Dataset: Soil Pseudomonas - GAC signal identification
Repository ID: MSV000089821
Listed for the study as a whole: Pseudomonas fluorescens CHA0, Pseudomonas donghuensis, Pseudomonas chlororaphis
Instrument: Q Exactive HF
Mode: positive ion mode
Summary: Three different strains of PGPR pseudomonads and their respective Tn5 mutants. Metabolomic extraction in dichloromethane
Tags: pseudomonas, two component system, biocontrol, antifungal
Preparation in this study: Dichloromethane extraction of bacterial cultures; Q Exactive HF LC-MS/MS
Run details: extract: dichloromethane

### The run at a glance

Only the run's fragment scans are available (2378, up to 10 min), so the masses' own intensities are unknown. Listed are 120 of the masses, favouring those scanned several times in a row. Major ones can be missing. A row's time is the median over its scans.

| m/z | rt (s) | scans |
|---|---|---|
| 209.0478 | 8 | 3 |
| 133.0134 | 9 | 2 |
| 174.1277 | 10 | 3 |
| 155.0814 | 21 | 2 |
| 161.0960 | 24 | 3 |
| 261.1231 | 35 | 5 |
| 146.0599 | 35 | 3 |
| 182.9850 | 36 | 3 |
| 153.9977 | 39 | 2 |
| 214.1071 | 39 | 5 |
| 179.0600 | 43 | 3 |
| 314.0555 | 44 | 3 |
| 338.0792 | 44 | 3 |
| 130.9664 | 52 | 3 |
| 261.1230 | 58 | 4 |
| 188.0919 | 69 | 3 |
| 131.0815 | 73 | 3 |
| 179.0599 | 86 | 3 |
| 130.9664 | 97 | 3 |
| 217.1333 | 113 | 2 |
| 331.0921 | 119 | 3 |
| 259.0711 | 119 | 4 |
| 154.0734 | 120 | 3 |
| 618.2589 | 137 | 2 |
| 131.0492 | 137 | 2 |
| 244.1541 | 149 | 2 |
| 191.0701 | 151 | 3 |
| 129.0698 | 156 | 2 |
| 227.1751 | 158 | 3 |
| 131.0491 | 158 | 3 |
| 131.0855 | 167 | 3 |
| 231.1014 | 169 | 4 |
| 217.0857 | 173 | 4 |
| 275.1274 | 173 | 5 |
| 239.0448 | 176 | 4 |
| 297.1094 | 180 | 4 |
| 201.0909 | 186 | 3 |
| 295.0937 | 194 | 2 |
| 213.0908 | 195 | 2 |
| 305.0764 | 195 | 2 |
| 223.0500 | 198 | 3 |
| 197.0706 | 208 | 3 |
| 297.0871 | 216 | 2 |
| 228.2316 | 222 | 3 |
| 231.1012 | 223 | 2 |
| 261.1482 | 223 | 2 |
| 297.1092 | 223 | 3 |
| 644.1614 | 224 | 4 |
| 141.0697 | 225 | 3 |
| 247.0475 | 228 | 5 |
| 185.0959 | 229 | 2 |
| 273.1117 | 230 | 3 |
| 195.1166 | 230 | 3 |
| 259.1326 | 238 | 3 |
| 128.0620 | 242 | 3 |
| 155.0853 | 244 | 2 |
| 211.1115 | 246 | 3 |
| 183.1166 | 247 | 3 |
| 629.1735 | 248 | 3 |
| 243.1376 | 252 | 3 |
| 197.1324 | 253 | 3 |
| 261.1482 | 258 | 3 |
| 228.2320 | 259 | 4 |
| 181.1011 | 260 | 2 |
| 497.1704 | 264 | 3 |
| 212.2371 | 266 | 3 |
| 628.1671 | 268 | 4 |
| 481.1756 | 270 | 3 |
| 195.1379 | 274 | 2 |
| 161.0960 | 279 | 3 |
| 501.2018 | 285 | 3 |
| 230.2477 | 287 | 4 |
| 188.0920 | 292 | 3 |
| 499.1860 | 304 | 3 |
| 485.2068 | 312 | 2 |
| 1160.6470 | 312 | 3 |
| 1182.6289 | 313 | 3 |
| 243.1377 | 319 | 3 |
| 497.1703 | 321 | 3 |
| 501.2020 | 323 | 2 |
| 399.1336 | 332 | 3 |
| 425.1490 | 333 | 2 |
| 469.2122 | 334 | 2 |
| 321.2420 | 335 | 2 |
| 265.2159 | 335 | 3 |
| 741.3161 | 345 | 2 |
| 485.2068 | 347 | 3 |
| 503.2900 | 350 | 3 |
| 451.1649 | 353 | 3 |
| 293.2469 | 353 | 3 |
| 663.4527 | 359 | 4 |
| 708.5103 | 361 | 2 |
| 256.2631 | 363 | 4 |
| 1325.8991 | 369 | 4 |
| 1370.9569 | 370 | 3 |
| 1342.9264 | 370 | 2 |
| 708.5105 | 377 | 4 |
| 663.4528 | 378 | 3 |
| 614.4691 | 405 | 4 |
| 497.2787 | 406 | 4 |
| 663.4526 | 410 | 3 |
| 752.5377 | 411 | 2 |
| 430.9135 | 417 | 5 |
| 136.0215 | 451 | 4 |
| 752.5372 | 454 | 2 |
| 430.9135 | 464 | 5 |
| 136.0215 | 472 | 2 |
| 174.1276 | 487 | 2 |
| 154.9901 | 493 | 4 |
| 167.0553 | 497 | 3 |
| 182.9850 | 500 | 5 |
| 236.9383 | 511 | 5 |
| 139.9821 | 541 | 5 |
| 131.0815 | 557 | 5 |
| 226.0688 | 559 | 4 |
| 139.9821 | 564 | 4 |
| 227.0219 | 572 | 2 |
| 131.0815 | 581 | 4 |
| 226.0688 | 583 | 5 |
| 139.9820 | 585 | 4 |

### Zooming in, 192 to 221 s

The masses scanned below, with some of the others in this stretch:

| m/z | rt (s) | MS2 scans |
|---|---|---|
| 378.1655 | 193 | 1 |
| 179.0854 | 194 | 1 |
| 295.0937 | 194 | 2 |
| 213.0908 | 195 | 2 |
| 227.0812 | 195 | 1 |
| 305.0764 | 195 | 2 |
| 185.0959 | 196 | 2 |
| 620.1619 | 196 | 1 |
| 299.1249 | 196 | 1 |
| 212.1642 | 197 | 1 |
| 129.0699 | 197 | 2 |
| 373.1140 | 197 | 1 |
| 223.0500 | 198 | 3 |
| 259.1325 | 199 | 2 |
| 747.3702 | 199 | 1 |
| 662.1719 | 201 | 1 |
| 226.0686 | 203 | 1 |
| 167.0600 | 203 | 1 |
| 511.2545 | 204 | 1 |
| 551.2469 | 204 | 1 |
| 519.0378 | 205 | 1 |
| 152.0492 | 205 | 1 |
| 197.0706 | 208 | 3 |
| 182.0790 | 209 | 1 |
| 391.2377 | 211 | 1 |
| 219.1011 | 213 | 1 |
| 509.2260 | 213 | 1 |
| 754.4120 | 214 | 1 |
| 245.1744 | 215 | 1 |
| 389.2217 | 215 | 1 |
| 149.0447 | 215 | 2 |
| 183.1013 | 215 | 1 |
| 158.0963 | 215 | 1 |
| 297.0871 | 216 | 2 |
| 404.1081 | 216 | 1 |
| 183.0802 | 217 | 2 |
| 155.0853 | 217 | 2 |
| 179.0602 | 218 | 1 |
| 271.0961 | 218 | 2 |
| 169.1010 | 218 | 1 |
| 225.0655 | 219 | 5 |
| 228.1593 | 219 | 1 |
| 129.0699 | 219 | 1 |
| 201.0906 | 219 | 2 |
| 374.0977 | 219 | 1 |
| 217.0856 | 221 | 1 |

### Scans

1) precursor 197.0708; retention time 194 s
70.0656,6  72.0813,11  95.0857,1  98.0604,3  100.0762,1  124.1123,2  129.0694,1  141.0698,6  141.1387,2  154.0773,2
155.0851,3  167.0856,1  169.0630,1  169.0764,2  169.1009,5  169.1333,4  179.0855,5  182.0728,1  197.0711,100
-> Losses from the precursor: CO to 169.0764. By mass alone: 169.0764 C11H9N2+, 141.0698 C11H9+, 100.0762 C5H10NO+, 72.0813 C4H10N+, 70.0656 C4H8N+.

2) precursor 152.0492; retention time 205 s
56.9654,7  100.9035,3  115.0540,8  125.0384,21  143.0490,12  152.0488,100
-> Ion formula probably C11H6N+.

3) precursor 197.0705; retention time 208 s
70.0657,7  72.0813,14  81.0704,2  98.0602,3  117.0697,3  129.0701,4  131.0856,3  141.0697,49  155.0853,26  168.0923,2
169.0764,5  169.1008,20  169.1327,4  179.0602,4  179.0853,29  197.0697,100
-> Losses from the precursor: CO to 169.0764. By mass alone: 169.0764 C11H9N2+, 141.0697 C11H9+, 129.0701 C10H9+, 117.0697 C9H9+, 72.0813 C4H10N+, 70.0657 C4H8N+.

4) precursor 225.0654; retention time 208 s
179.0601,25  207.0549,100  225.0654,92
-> Likely phenazine-1-carboxylic acid, O=C(O)c1cccc2nc3ccccc3nc12 (C13H8N2O2, [M+H]+). Confidence 0.90. Class: Diazanaphthalenes.
Peaks: m/z 225.0654 C13H9N2O2+ precursor; m/z 207.0549 C13H7N2O+ (H2O lost); m/z 179.0601 C12H7N2+ (CH2O2 lost)
Ranked candidates for C13H8N2O2 [M+H]+: 0.90 phenazine-1-carboxylic acid, O=C(O)c1cccc2nc3ccccc3nc12; 0.10 other

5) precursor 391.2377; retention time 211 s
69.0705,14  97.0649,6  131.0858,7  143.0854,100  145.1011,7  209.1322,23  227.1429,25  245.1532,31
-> Ion formula probably C25H31N2O2+. Confidence 0.80.
Peaks: m/z 245.1532 C16H21O2+ (C9H10N2 lost); m/z 227.1429 C16H19O+ (C9H12N2O lost); m/z 209.1322 C16H17+ (C9H14N2O2 lost); m/z 145.1011 C11H13+; m/z 143.0854 C11H11+; m/z 131.0858 C10H11+; m/z 97.0649 C6H9O+; m/z 69.0705 C5H9+

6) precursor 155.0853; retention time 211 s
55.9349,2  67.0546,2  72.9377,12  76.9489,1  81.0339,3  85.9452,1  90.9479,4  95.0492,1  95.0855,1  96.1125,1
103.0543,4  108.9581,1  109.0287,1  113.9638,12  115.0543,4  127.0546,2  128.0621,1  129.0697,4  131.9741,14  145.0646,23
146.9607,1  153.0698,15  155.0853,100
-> Ion formula C12H11+; adduct and structure open. May be an in-source fragment.

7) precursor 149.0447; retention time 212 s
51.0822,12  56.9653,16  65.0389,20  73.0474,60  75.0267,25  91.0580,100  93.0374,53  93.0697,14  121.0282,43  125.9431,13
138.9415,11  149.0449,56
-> Not annotated.

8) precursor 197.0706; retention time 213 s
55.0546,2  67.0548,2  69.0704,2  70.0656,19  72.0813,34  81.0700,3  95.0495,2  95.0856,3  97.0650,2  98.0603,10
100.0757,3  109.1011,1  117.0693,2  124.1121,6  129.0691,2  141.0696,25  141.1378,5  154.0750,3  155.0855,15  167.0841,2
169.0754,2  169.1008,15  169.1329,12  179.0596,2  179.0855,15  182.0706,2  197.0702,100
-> Ion formula probably C12H9N2O+. This ion alone may not settle the call.

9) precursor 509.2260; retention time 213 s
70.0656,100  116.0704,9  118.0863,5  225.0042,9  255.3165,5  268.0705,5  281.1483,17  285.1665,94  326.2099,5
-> By mass alone: 118.0863 C5H12NO2+, 116.0704 C5H10NO2+, 70.0656 C4H8N+.

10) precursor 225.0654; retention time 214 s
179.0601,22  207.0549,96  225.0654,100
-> Likely phenazine-1-carboxylic acid, O=C(O)c1cccc2nc3ccccc3nc12 (C13H8N2O2, [M+H]+). Confidence 0.90. Class: Diazanaphthalenes.
Peaks: m/z 225.0654 C13H9N2O2+ precursor; m/z 207.0549 C13H7N2O+ (H2O lost); m/z 179.0601 C12H7N2+ (CH2O2 lost)
Ranked candidates for C13H8N2O2 [M+H]+: 0.90 phenazine-1-carboxylic acid, O=C(O)c1cccc2nc3ccccc3nc12; 0.10 other

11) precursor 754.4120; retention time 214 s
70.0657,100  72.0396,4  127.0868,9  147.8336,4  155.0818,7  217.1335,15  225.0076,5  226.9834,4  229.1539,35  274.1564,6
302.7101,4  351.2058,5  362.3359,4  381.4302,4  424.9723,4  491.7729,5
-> By mass alone: 155.0818 C7H11N2O2+, 127.0868 C6H11N2O+, 70.0657 C4H8N+.

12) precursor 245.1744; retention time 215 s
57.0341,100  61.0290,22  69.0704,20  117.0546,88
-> C13H25O4+; most likely C13H24O4 as [M+H]+. No structure assigned. Confidence 0.89.
Peaks: m/z 117.0546 C5H9O3+ (C8H16O lost); m/z 69.0704 C5H9+ (C8H16O4 lost); m/z 61.0290 C2H5O2+ (C11H20O2 lost); m/z 57.0341 C3H5O+ (C10H20O3 lost)

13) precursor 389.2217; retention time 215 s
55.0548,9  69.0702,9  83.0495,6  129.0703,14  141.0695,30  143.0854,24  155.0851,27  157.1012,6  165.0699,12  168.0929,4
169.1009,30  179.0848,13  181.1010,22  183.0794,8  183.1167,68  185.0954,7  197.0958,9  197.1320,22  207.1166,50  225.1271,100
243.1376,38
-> By mass alone: 169.1009 C13H13+, 157.1012 C12H13+, 143.0854 C11H11+, 129.0703 C10H9+, 83.0495 C5H7O+, 69.0702 C5H9+.

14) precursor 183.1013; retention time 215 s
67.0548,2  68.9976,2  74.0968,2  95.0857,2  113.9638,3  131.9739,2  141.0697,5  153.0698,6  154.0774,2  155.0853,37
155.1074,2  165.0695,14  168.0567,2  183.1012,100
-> Ion formula probably C10H15O3+.

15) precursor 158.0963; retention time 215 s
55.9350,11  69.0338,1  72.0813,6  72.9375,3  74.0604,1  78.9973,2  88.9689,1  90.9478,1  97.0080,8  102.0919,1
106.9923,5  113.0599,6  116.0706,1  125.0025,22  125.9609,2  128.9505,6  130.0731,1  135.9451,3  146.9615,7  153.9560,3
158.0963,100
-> Unassigned.

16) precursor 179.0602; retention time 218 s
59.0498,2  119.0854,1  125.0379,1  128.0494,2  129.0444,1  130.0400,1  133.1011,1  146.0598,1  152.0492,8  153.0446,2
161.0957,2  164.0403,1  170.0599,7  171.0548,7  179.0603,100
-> Ion formula C12H7N2+; adduct and structure open. May be an in-source fragment.

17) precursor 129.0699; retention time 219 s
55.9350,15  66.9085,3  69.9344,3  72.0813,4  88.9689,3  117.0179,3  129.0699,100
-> Ion formula probably C10H9+. May be an in-source fragment.

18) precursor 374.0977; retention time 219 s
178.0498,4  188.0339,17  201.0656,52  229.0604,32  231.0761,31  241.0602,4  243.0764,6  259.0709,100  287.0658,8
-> C17H16N3O7+; most likely C17H15N3O7 as [M+H]+. No structure assigned. Confidence 0.81.
Peaks: m/z 287.0658 C14H11N2O5+ (C3H5NO2 lost); m/z 259.0709 C13H11N2O4+ (C4H5NO3 lost); m/z 243.0764 C13H11N2O3+ (C4H5NO4 lost); m/z 241.0602 C13H9N2O3+ (C4H7NO4 lost); m/z 231.0761 C12H11N2O3+ (C5H5NO4 lost); m/z 229.0604 C12H9N2O3+ (C5H7NO4 lost); m/z 201.0656 C11H9N2O2+ (C6H7NO5 lost); m/z 188.0339 C10H6NO3+ (C7H10N2O4 lost); m/z 178.0498 C9H8NO3+ (C8H8N2O4 lost)

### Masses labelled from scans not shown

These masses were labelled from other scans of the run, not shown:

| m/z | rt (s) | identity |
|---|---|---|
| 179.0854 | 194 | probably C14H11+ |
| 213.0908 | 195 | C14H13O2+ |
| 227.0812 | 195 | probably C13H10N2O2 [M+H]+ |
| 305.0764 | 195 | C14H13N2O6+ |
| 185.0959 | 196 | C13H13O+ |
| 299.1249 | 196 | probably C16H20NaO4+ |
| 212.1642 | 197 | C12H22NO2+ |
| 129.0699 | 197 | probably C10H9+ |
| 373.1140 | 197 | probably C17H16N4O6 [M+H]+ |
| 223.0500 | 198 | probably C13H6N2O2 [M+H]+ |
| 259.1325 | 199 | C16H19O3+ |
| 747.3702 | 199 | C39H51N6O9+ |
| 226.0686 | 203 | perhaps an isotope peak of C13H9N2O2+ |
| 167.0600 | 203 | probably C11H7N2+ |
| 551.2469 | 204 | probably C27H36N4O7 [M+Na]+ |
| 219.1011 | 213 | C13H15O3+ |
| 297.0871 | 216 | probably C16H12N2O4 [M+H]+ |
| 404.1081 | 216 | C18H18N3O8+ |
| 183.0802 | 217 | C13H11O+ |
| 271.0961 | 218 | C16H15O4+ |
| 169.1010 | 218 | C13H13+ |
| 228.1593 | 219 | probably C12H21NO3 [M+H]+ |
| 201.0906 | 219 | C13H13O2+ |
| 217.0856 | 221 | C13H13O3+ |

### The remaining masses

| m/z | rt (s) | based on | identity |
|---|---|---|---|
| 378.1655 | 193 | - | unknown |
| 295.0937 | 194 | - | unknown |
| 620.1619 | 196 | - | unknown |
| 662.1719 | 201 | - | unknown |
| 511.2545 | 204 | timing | probably [M+H-H2O]+ of the molecule that gives 551.2469 (C27H36N4O7) |
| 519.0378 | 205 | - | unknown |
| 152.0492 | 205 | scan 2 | tentatively C11H6N+ |
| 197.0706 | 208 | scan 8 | tentatively C12H9N2O+ |
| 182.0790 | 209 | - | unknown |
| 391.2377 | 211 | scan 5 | tentatively C25H31N2O2+ |
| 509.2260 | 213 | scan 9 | unknown |
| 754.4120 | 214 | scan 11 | unknown |
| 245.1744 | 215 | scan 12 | probably C13H24O4 [M+H]+ |
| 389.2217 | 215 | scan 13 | unknown |
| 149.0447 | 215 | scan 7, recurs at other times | unknown (perhaps background, or a peak's tail) |
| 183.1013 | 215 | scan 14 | tentatively C10H15O3+ |
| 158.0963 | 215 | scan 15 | unknown |
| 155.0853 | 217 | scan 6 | probably C12H11+ |
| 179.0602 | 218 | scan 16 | probably C12H7N2+ |
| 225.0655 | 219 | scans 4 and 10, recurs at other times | likely phenazine-1-carboxylic acid, C13H8N2O2 [M+H]+ (perhaps background, or a peak's tail) |
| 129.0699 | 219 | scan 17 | tentatively C10H9+ |
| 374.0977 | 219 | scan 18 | probably C17H15N3O7 [M+H]+ |

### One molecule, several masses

- At 204 s, 2 masses probably come from one molecule, C27H36N4O7: 551.2469 [M+Na]+ and 511.2545 [M+H-H2O]+.